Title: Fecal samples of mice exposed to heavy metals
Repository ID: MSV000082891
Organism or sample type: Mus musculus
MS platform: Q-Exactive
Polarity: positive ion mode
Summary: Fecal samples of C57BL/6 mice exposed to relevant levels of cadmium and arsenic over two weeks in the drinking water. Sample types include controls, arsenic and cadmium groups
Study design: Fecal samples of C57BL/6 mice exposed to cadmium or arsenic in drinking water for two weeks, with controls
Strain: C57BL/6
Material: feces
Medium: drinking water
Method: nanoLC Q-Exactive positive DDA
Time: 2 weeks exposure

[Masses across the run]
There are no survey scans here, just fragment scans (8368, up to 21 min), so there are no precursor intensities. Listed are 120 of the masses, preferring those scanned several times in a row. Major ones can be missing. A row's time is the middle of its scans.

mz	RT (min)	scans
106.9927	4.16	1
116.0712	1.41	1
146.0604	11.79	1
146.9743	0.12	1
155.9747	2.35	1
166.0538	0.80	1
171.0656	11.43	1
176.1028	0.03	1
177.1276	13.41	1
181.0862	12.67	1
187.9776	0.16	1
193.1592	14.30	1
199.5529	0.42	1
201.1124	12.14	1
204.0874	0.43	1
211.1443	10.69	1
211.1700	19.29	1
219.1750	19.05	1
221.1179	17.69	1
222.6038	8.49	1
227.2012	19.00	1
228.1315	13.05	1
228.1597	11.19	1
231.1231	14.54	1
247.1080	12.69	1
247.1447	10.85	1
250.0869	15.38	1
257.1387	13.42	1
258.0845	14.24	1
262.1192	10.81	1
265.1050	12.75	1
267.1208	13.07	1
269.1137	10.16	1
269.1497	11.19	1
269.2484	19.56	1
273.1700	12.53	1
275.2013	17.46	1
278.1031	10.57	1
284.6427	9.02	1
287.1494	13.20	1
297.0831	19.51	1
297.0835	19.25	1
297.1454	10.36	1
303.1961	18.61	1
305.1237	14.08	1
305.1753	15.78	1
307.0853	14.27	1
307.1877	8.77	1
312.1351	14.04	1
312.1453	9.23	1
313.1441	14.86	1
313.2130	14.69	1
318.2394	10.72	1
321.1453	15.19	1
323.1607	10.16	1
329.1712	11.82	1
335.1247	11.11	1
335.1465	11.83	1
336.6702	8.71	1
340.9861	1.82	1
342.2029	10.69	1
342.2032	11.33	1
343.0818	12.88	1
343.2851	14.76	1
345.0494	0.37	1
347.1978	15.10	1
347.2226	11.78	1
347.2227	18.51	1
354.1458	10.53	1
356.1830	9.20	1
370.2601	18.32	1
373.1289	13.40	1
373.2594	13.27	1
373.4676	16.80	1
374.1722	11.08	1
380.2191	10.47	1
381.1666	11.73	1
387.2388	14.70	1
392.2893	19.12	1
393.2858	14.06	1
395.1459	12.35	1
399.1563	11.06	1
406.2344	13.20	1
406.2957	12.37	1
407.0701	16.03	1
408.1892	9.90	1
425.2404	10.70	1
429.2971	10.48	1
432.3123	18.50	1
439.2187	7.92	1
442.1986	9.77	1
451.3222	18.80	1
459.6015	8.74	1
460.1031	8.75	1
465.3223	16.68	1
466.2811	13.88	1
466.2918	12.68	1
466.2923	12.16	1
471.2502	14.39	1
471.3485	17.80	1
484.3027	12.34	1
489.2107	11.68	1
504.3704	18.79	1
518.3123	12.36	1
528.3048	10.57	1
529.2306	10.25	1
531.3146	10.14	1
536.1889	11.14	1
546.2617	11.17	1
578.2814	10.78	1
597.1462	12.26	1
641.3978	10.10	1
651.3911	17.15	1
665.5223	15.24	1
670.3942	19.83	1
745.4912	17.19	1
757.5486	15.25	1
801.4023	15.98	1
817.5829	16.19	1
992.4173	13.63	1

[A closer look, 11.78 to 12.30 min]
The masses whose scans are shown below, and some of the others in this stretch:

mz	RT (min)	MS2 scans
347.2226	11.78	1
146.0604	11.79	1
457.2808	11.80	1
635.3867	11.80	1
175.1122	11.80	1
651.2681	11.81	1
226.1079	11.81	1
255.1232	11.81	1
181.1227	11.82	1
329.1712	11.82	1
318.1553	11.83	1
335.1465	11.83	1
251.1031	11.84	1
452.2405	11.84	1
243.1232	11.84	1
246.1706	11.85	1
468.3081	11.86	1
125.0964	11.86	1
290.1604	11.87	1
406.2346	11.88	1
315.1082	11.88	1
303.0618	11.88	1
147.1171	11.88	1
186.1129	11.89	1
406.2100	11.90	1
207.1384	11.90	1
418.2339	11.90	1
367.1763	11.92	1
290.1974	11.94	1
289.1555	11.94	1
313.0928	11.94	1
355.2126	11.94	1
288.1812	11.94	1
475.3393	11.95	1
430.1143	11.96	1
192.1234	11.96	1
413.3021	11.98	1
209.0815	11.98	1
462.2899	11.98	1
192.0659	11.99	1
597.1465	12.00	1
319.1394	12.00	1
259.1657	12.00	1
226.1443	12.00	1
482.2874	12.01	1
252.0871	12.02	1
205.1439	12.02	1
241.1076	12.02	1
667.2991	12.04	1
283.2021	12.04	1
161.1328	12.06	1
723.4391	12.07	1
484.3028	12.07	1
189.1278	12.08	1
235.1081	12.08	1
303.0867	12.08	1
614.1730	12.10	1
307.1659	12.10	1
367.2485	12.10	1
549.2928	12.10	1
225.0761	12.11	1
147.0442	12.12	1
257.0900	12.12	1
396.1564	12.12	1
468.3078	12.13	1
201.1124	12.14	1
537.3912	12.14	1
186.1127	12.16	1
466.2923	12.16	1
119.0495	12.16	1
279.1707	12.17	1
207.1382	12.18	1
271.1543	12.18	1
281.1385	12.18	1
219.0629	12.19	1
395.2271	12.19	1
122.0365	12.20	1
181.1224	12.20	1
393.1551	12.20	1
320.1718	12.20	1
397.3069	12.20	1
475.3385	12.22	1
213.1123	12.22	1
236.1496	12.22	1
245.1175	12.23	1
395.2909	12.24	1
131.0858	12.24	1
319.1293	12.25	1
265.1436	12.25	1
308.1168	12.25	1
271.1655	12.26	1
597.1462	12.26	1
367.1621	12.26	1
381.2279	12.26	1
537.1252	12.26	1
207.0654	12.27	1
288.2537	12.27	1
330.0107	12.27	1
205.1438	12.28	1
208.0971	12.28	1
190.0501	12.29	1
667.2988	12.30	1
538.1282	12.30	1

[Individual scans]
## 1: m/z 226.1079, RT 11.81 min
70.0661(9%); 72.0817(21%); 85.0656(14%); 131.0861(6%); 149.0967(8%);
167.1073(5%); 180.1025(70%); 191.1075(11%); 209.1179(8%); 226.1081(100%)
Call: Ion formula probably C11H16NO4+. Confidence 0.77.
Peak assignments:
  226.1081 C11H16NO4+ (precursor)
  180.1025 C10H14NO2+
  167.1073 C10H15O2+
  149.0967 C10H13O+
  131.0861 C10H11+
  85.0656 C5H9O+
  72.0817 C4H10N+
  70.0661 C4H8N+

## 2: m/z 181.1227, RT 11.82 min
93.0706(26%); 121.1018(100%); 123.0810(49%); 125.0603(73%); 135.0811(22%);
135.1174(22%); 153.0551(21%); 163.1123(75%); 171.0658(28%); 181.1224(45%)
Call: The ion is C11H17O2+. Confidence 1.00.
Peak assignments:
  181.1224 C11H17O2+ (precursor)
  163.1123 C11H15O+
  135.1174 C10H15+
  135.0811 C9H11O+
  125.0603 C7H9O2+
  123.0810 C8H11O+
  121.1018 C9H13+
  93.0706 C7H9+

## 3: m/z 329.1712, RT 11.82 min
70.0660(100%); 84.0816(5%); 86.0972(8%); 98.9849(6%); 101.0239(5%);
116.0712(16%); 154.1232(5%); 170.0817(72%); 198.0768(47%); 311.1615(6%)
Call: Ion C15H25N2O6+, likely [M+H]+ of C15H24N2O6; structure open. Confidence 0.97.
Peak assignments:
  311.1615 C15H23N2O5+
  198.0768 C9H12NO4+
  170.0817 C8H12NO3+
  154.1232 C9H16NO+
  116.0712 C5H10NO2+
  101.0239 C4H5O3+
  86.0972 C5H12N+
  84.0816 C5H10N+
  70.0660 C4H8N+

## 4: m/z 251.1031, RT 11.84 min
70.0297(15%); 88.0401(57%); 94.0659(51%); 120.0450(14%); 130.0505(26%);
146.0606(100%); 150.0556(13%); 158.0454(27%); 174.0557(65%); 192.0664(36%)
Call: Level 2: C12H14N2O4 | [M+H]+ | CC(=O)NC(CC(=O)c1ccccc1N)C(=O)O.
Peak assignments:
  192.0664 C10H10NO3+ (piece *C(CC(=O)c1ccccc1N)C(=O)O)
  174.0557 C10H8NO2+
  158.0454 C6H8NO4+ (piece *C(=O)CC(NC(C)=O)C(=O)O)
  150.0556 C8H8NO2+
  146.0606 C9H8NO+
  130.0505 C5H8NO3+ (piece *CC(NC(C)=O)C(=O)O)
  120.0450 C7H6NO+ (piece *C(=O)c1ccccc1N)
  94.0659 C6H8N+ (piece *c1ccccc1N)
  88.0401 C3H6NO2+
  70.0297 C3H4NO+

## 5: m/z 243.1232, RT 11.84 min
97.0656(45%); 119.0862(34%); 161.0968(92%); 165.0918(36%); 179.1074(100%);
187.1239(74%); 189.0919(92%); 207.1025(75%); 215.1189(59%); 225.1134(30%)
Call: Level 4: C12H18O5 | [M+H]+.
Peak assignments:
  225.1134 C12H17O4+
  207.1025 C12H15O3+
  189.0919 C12H13O2+
  179.1074 C11H15O2+
  165.0918 C10H13O2+
  161.0968 C11H13O+
  119.0862 C9H11+
  97.0656 C6H9O+

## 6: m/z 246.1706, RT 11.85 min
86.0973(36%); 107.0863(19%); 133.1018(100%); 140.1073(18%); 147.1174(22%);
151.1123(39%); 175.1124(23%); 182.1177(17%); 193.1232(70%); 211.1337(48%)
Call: The ion is C12H24NO4+. Confidence 1.00.
Peak assignments:
  211.1337 C12H19O3+
  193.1232 C12H17O2+
  182.1177 C10H16NO2+
  175.1124 C12H15O+
  151.1123 C10H15O+
  147.1174 C11H15+
  133.1018 C10H13+
  107.0863 C8H11+

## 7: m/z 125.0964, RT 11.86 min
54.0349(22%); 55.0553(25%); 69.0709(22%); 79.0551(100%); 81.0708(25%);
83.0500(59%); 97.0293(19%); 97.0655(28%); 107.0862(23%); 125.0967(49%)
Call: The ion is C8H13O+. Confidence 0.99.
Peak assignments:
  125.0967 C8H13O+ (precursor)
  107.0862 C8H11+
  97.0655 C6H9O+
  83.0500 C5H7O+
  81.0708 C6H9+
  79.0551 C6H7+
  69.0709 C5H9+
  55.0553 C4H7+

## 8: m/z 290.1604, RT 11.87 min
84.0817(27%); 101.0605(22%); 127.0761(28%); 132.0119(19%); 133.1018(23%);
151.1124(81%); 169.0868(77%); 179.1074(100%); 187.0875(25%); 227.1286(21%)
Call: Ion formula probably C13H24NO6+. Confidence 0.89.
Peak assignments:
  227.1286 C12H19O4+
  179.1074 C11H15O2+
  169.0868 C9H13O3+
  151.1124 C10H15O+
  133.1018 C10H13+
  127.0761 C7H11O2+
  101.0605 C5H9O2+
  84.0817 C5H10N+

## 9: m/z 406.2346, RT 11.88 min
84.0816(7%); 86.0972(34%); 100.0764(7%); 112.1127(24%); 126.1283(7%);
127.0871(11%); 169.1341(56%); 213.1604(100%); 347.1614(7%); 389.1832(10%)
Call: Ion C21H32N3O5+, likely [M+H]+ of C21H31N3O5; structure open. Confidence 0.95.
Peak assignments:
  347.1614 C18H23N2O5+
  213.1604 C11H21N2O2+
  169.1341 C9H17N2O+
  127.0871 C6H11N2O+
  126.1283 C8H16N+
  112.1127 C7H14N+
  100.0764 C5H10NO+
  86.0972 C5H12N+
  84.0816 C5H10N+

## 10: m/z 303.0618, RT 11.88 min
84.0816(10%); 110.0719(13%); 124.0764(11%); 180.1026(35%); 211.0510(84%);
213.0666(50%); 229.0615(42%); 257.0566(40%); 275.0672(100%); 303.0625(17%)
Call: Ion C14H11N2O6+, likely [M+H]+ of C14H10N2O6; structure open. Confidence 0.75.
Peak assignments:
  303.0625 C14H11N2O6+ (precursor)
  275.0672 C13H11N2O5+
  257.0566 C13H9N2O4+
  229.0615 C12H9N2O3+
  213.0666 C12H9N2O2+
  211.0510 C12H7N2O2+

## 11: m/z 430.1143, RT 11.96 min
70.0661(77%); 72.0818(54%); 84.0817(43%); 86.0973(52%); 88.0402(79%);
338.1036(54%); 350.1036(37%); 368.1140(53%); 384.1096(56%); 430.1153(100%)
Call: Level 4: C21H20NO9+.
Peak assignments:
  430.1153 C21H20NO9+ (precursor)
  384.1096 C20H18NO7+
  368.1140 C20H18NO6+
  350.1036 C20H16NO5+
  338.1036 C19H16NO5+
  88.0402 C3H6NO2+
  86.0973 C5H12N+
  84.0817 C5H10N+
  72.0818 C4H10N+
  70.0661 C4H8N+

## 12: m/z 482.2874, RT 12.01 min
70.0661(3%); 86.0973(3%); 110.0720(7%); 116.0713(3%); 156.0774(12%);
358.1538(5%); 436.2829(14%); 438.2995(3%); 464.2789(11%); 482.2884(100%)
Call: The ion is C24H40N3O7+. Confidence 0.93.
Peak assignments:
  482.2884 C24H40N3O7+ (precursor)
  464.2789 C24H38N3O6+
  438.2995 C23H40N3O5+
  436.2829 C23H38N3O5+
  156.0774 C6H10N3O2+
  116.0713 C5H10NO2+
  110.0720 C5H8N3+
  86.0973 C5H12N+
  70.0661 C4H8N+

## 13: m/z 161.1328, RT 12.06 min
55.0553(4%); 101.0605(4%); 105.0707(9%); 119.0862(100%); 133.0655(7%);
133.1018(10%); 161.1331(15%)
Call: The ion is C12H17+. Confidence 1.00.
Peak assignments:
  161.1331 C12H17+ (precursor)
  133.1018 C10H13+
  119.0862 C9H11+
  105.0707 C8H9+

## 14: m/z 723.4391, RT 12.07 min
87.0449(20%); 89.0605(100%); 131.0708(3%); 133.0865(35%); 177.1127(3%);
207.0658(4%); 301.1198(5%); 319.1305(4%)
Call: HO-PEG16-OH, OCCOCCOCCOCCOCCOCCOCCOCCOCCOCCOCCOCCOCCOCCOCCOCCO or a close isomer (C32H66O17, [M+H]+). Confidence 0.94.
Peak assignments:
  133.0865 C6H13O3+
  89.0605 C4H9O2+
  87.0449 C4H7O2+
Chance of each structure for C32H66O17 [M+H]+:
  HO-PEG16-OH, OCCOCCOCCOCCOCCOCCOCCOCCOCCOCCOCCOCCOCCOCCOCCOCCO 0.47
  other 0.53

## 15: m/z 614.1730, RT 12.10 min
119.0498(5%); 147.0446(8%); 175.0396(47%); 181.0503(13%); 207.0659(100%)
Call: The ion is C26H32NO16+. Confidence 0.94.
Peak assignments:
  207.0659 C11H11O4+
  181.0503 C9H9O4+
  175.0396 C10H7O3+
  147.0446 C9H7O2+
  119.0498 C8H7O+

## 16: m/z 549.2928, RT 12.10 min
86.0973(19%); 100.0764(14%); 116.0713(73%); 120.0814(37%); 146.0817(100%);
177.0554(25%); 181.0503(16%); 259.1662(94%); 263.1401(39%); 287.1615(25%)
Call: The ion is C27H41N4O8+. Confidence 0.98.
Peak assignments:
  287.1615 C13H23N2O5+
  263.1401 C14H19N2O3+
  259.1662 C12H23N2O4+
  181.0503 C9H9O4+
  177.0554 C10H9O3+
  146.0817 C6H12NO3+
  120.0814 C8H10N+
  116.0713 C5H10NO2+
  100.0764 C5H10NO+
  86.0973 C5H12N+

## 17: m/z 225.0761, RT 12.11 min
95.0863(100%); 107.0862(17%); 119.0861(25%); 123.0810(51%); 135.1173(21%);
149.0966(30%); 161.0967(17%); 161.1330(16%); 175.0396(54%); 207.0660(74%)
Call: The ion is C11H13O5+. Confidence 1.00.
Peak assignments:
  207.0660 C11H11O4+
  175.0396 C10H7O3+
  123.0810 C8H11O+
  119.0861 C9H11+
  107.0862 C8H11+
  95.0863 C7H11+

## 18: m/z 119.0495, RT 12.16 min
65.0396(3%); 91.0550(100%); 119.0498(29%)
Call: The ion is C8H7O+. Confidence 1.00.
Peak assignments:
  119.0498 C8H7O+ (precursor)
  91.0550 C7H7+

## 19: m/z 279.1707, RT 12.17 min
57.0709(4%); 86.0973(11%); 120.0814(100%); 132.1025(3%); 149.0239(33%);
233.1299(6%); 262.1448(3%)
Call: Ion C15H23N2O3+, likely [M+H]+ of C15H22N2O3; structure open. Confidence 0.93.
Peak assignments:
  233.1299 C13H17N2O2+
  149.0239 C8H5O3+
  120.0814 C8H10N+
  86.0973 C5H12N+
  57.0709 C4H9+
Chance of each structure for C15H22N2O3 [M+H]+:
  H-Leu-Phe-OH, CC(C)CC(N)C(=O)NC(Cc1ccccc1)C(=O)O 0.12
  H-Phe-Leu-OH, CC(C)CC(NC(=O)C(N)Cc1ccccc1)C(=O)O 0.06
  H-Ile-Phe, CCC(C)C(N)C(=O)NC(Cc1ccccc1)C(=O)O 0.05
  Phenylalanylisoleucine, CCC(C)C(NC(=O)C(N)Cc1ccccc1)C(=O)O 0.03
  other 0.74

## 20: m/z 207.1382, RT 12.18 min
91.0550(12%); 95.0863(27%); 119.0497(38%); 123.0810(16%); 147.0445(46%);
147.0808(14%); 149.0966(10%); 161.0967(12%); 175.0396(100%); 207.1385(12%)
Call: The ion is C13H19O2+.

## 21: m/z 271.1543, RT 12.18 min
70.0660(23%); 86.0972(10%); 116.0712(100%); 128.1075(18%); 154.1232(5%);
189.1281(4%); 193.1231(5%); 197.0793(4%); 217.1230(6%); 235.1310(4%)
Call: Fragments with one fitting formula: 86.0972 C5H12N+, 70.0660 C4H8N+. Often a marker: 70.0660 (proline immonium); isomers are possible.

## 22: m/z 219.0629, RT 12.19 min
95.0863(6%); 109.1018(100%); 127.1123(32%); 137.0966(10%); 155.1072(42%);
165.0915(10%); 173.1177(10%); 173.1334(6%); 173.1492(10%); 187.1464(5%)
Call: Ion formula probably C10H12NaO4+. This ion alone may not settle the call. Some main peaks are unassigned, so the spectrum may be mixed.

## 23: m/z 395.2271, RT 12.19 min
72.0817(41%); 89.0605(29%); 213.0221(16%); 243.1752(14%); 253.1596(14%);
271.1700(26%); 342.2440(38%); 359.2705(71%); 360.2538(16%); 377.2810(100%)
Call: Fragments with one fitting formula: 89.0605 C4H9O2+, 72.0817 C4H10N+. Often a marker: 89.0605 (polyethylene glycol unit); isomers are possible.

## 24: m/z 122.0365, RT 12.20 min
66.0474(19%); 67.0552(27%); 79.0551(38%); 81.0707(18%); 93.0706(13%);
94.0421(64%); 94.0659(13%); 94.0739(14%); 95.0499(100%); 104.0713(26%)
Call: Losses from the precursor: CO to 94.0421. Fragments with one fitting formula: 67.0552 C5H7+.

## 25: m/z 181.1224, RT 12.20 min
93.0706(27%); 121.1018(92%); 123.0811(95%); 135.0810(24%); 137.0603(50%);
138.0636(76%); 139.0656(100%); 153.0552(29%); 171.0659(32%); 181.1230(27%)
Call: The ion is C11H17O2+. Confidence 1.00.
Peak assignments:
  181.1230 C11H17O2+ (precursor)
  137.0603 C8H9O2+
  135.0810 C9H11O+
  123.0811 C8H11O+
  121.1018 C9H13+
  93.0706 C7H9+
Chance of each structure for C11H16O2 [M+H]+:
  Dihydroactinidiolide, CC1(C)CCCC2(C)OC(=O)C=C12 0.12
  CC1=C(C)C2(C)CC(=O)OC2(C)C1 0.04
  4,7-dimethyl-3,4,5,6,7,8-hexahydrochromen-2-one, CC1CCC2=C(C1)OC(=O)CC2C 0.04
  other 0.80

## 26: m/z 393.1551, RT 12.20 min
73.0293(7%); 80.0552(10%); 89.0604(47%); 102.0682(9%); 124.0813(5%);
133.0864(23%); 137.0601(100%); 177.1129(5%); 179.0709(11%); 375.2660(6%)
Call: Ion formula probably C20H25O8+. Confidence 0.65.
Peak assignments:
  179.0709 C10H11O3+
  177.1129 C8H17O4+
  137.0601 C8H9O2+
  133.0864 C6H13O3+
  89.0604 C4H9O2+
  73.0293 C3H5O2+

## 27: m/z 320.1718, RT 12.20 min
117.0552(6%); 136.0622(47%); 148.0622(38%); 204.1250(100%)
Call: Ion C15H22N5O3+, likely [M+H]+ of C15H21N5O3; structure open. Confidence 0.99.
Peak assignments:
  204.1250 C10H14N5+
  148.0622 C6H6N5+
  136.0622 C5H6N5+
  117.0552 C5H9O3+

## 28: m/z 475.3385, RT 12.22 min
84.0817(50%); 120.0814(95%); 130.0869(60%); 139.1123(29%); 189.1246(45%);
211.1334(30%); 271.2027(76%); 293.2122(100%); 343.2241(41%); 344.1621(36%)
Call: Ion formula probably C24H47N2O7+. Confidence 0.59.
Peak assignments:
  343.2241 C17H31N2O5+
  271.2027 C14H27N2O3+
  211.1334 C12H19O3+
  189.1246 C8H17N2O3+
  139.1123 C9H15O+
  130.0869 C6H12NO2+
  120.0814 C8H10N+
  84.0817 C5H10N+

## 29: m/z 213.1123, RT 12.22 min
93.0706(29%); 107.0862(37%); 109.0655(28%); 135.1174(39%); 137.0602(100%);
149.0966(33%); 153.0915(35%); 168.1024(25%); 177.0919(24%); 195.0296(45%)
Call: Ion C11H17O4+, likely [M+H]+ of C11H16O4; structure open. Confidence 0.75.
Peak assignments:
  177.0919 C11H13O2+
  153.0915 C9H13O2+
  149.0966 C10H13O+
  137.0602 C8H9O2+
  135.1174 C10H15+
  109.0655 C7H9O+
  107.0862 C8H11+
  93.0706 C7H9+

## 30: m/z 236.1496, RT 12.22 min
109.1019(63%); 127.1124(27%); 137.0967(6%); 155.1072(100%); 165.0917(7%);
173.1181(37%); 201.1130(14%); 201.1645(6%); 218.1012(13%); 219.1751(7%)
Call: Tentatively 2-Hydroxydecanedioic acid, O=C(O)CCCCCCCC(O)C(=O)O (C10H18O5, [M+NH4]+). Confidence 0.51.
Peak assignments:
  201.1130 C10H17O4+
  173.1181 C9H17O3+
  165.0917 C10H13O2+
  155.1072 C9H15O2+
  137.0967 C9H13O+
  127.1124 C8H15O+
  109.1019 C8H13+
Chance of each structure for C10H18O5 [M+NH4]+:
  2-Hydroxydecanedioic acid, O=C(O)CCCCCCCC(O)C(=O)O 0.51
  other 0.49

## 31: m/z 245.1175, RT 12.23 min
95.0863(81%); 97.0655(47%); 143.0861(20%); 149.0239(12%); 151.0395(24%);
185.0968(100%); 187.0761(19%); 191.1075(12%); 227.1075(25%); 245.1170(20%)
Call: The ion is C15H17O3+. This scan alone may not settle the call. Confidence 0.94.
Peak assignments:
  245.1170 C15H17O3+ (precursor)
  227.1075 C15H15O2+
  191.1075 C12H15O2+
  187.0761 C12H11O2+
  185.0968 C13H13O+
  151.0395 C8H7O3+
  149.0239 C8H5O3+
  143.0861 C11H11+
  97.0655 C6H9O+
  95.0863 C7H11+

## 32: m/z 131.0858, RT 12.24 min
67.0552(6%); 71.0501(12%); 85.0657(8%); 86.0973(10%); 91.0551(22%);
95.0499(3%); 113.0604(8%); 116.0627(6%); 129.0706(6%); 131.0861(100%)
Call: Fragments with one fitting formula: 129.0706 C10H9+, 91.0551 C7H7+, 67.0552 C5H7+. Often a marker: 91.0551 (benzyl or tropylium); isomers are possible.

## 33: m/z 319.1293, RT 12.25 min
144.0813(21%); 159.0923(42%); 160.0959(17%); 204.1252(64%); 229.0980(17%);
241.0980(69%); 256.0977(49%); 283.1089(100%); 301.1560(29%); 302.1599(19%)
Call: Ion C16H19N2O5+, likely [M+H]+ of C16H18N2O5; structure open. This scan alone may not settle the call. Confidence 0.80.
Peak assignments:
  283.1089 C16H15N2O3+
  256.0977 C15H14NO3+
  241.0980 C14H13N2O2+
  229.0980 C13H13N2O2+
  159.0923 C10H11N2+
  144.0813 C10H10N+
Chance of each structure for C16H18N2O5 [M+H]+:
  O=C(O)CCCC(=O)NC(Cc1c[nH]c2ccccc12)C(=O)O (in silico) 0.11
  other 0.89

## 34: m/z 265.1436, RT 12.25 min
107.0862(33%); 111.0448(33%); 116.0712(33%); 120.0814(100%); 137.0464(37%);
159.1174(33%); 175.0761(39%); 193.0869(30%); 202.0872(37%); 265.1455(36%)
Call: Fragments with one fitting formula: 159.1174 C12H15+, 120.0814 C8H10N+, 116.0712 C5H10NO2+, 111.0448 C6H7O2+, 107.0862 C8H11+. Often a marker: 120.0814 (phenylalanine immonium); isomers are possible.

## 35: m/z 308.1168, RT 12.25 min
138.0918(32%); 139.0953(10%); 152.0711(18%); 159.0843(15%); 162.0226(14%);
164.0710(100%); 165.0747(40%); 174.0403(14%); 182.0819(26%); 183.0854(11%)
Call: Formula only (level 4): C12H21NO6S, [M+H]+.
Peak assignments:
  182.0819 C9H12NO3+
  174.0403 C6H8NO5+
  164.0710 C9H10NO2+
  162.0226 C5H8NO3S+
  159.0843 C8H15OS+
  152.0711 C8H10NO2+
  138.0918 C8H12NO+

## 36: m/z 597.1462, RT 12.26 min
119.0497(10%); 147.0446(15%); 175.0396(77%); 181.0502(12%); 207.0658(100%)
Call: Ion formula probably C26H29O16+. Confidence 0.79. Likely class: Organooxygen compounds.
Peak assignments:
  207.0658 C11H11O4+
  181.0502 C9H9O4+
  175.0396 C10H7O3+
  147.0446 C9H7O2+
  119.0497 C8H7O+

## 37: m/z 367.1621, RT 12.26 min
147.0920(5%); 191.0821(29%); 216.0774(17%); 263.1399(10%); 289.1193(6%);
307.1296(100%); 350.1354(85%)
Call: Ion C16H23N4O6+, likely [M+NH4]+ of C16H19N3O6; structure open. Confidence 0.76.
Peak assignments:
  350.1354 C16H20N3O6+
  307.1296 C15H19N2O5+
  289.1193 C15H17N2O4+
  263.1399 C14H19N2O3+
  216.0774 C11H10N3O2+
  191.0821 C10H11N2O2+
  147.0920 C9H11N2+

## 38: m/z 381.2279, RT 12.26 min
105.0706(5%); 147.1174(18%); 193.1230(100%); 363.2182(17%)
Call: The ion is C21H33O6+. This scan alone may not settle the call. Confidence 0.94.
Peak assignments:
  363.2182 C21H31O5+
  193.1230 C12H17O2+
  147.1174 C11H15+
  105.0706 C8H9+

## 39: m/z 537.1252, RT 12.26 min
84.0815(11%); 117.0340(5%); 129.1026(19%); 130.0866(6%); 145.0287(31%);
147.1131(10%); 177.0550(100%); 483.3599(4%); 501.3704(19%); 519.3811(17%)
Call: Fragments with one fitting formula: 147.1131 C6H15N2O2+, 84.0815 C5H10N+.

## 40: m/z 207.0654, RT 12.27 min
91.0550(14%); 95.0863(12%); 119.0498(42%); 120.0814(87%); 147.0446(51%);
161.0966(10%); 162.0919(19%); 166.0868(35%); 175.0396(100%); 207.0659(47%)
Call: Losses from the precursor: CH4O to 175.0396, C2H4O2 to 147.0446. Fragments with one fitting formula: 95.0863 C7H11+, 91.0550 C7H7+.

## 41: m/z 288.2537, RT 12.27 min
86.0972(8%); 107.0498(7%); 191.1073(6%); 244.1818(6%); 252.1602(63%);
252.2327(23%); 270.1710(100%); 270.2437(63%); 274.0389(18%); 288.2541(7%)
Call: Ion C16H34NO3+, likely [M+H]+ of C16H33NO3; structure open. Some main peaks are unassigned, so the spectrum may be mixed.

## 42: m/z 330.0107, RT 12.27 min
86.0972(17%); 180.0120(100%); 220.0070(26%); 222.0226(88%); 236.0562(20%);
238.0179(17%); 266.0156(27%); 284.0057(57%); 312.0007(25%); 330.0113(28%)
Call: Ion C12H12NO6S2+, likely [M+H]+ of C12H11NO6S2; structure open. Confidence 0.76.
Peak assignments:
  330.0113 C12H12NO6S2+ (precursor)
  312.0007 C12H10NO5S2+
  284.0057 C11H10NO4S2+
  238.0179 C10H8NO4S+
  236.0562 C11H10NO5+
  222.0226 C10H8NO3S+
  220.0070 C10H6NO3S+
  180.0120 C8H6NO2S+

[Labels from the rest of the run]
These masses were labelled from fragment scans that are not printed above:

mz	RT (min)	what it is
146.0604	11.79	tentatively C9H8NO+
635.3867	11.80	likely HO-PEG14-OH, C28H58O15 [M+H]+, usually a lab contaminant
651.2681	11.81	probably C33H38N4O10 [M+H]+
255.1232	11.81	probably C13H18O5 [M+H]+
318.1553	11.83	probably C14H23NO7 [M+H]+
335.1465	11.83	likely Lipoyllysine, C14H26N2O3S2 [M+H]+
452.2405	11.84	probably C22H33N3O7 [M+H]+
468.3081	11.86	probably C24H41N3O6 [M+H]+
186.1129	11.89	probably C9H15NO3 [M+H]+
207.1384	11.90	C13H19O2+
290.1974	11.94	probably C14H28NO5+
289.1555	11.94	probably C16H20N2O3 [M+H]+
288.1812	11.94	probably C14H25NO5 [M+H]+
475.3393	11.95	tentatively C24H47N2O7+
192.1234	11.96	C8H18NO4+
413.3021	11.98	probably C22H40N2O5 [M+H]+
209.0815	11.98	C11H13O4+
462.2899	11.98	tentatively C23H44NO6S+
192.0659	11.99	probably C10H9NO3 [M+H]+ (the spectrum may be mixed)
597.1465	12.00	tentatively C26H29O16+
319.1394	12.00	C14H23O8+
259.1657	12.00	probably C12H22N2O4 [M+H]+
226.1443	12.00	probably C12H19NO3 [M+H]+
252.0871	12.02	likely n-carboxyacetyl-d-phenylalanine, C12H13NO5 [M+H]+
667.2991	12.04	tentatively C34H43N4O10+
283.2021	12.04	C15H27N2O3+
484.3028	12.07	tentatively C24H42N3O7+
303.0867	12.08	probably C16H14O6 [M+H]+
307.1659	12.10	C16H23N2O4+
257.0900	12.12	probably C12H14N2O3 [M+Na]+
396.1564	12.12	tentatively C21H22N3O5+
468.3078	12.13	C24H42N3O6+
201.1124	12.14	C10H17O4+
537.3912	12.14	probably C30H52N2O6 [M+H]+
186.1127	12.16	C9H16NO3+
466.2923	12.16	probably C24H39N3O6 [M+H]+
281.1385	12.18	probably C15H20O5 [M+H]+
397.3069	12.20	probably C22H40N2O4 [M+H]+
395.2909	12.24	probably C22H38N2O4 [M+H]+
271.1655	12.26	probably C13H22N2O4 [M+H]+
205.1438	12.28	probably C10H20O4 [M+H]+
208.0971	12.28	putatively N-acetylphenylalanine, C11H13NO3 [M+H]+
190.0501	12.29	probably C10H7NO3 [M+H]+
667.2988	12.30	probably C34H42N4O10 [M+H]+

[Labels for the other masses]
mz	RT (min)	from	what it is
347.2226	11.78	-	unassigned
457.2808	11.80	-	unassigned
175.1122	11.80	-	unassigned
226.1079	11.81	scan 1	tentatively C11H16NO4+
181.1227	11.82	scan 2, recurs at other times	C11H17O2+ (perhaps background, or a peak's tail)
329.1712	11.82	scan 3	probably C15H24N2O6 [M+H]+
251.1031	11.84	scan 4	putatively CC(=O)NC(CC(=O)c1ccccc1N)C(=O)O, C12H14N2O4 [M+H]+
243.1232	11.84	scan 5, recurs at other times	probably C12H18O5 [M+H]+ (perhaps background, or a peak's tail)
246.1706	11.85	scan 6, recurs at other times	C12H24NO4+ (perhaps background, or a peak's tail)
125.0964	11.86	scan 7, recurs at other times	C8H13O+ (perhaps background, or a peak's tail)
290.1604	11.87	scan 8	tentatively C13H24NO6+
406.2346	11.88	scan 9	probably C21H31N3O5 [M+H]+
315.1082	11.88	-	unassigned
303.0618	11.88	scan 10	probably C14H10N2O6 [M+H]+
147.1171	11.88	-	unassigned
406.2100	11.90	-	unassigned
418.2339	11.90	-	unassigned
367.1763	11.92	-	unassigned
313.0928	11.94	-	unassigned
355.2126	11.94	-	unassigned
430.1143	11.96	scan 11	C21H20NO9+
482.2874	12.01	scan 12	C24H40N3O7+
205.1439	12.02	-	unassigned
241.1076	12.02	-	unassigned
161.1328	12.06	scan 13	C12H17+
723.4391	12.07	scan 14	HO-PEG16-OH or an isomer, C32H66O17 [M+H]+, usually a lab contaminant
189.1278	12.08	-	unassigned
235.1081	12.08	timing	probably [M+H]+ of the molecule that gives 257.0900 (C12H14N2O3)
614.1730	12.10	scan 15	C26H32NO16+
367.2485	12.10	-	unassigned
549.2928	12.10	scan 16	C27H41N4O8+
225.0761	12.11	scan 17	C11H13O5+
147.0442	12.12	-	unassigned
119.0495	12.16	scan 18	C8H7O+
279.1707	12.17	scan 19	probably C15H22N2O3 [M+H]+
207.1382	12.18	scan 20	probably C13H19O2+
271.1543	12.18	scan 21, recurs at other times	unassigned (perhaps background, or a peak's tail)
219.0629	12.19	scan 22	tentatively C10H12NaO4+ (the spectrum may be mixed)
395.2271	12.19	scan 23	unassigned
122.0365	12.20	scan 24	unassigned
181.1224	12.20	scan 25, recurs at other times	C11H17O2+ (perhaps background, or a peak's tail)
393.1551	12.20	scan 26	tentatively C20H25O8+
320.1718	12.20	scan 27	probably C15H21N5O3 [M+H]+
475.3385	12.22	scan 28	tentatively C24H47N2O7+
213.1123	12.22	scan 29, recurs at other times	probably C11H16O4 [M+H]+ (perhaps background, or a peak's tail)
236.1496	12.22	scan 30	tentatively 2-Hydroxydecanedioic acid, C10H18O5 [M+NH4]+
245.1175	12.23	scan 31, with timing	probably [M+H-2H2O]+ of the molecule that gives 281.1385 (C15H20O5)
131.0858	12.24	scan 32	unassigned
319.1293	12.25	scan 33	probably C16H18N2O5 [M+H]+
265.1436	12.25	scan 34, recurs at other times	unassigned (perhaps background, or a peak's tail)
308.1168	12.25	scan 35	probably C12H21NO6S [M+H]+
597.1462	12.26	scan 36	tentatively C26H29O16+
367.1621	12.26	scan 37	probably C16H19N3O6 [M+NH4]+
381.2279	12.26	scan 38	probably C21H33O6+
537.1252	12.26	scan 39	unassigned
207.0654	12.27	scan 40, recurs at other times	unassigned (perhaps background, or a peak's tail)
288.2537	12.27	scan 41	probably C16H33NO3 [M+H]+ (the spectrum may be mixed)
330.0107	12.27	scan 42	probably C12H11NO6S2 [M+H]+
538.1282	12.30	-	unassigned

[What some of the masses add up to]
- At 12.12 min, 2 masses probably come from one molecule, C12H14N2O3: 257.0900 [M+Na]+ and 235.1081 [M+H]+.
- At 12.18 min, 2 masses probably come from one molecule, C15H20O5: 281.1385 [M+H]+ and 245.1175 [M+H-2H2O]+.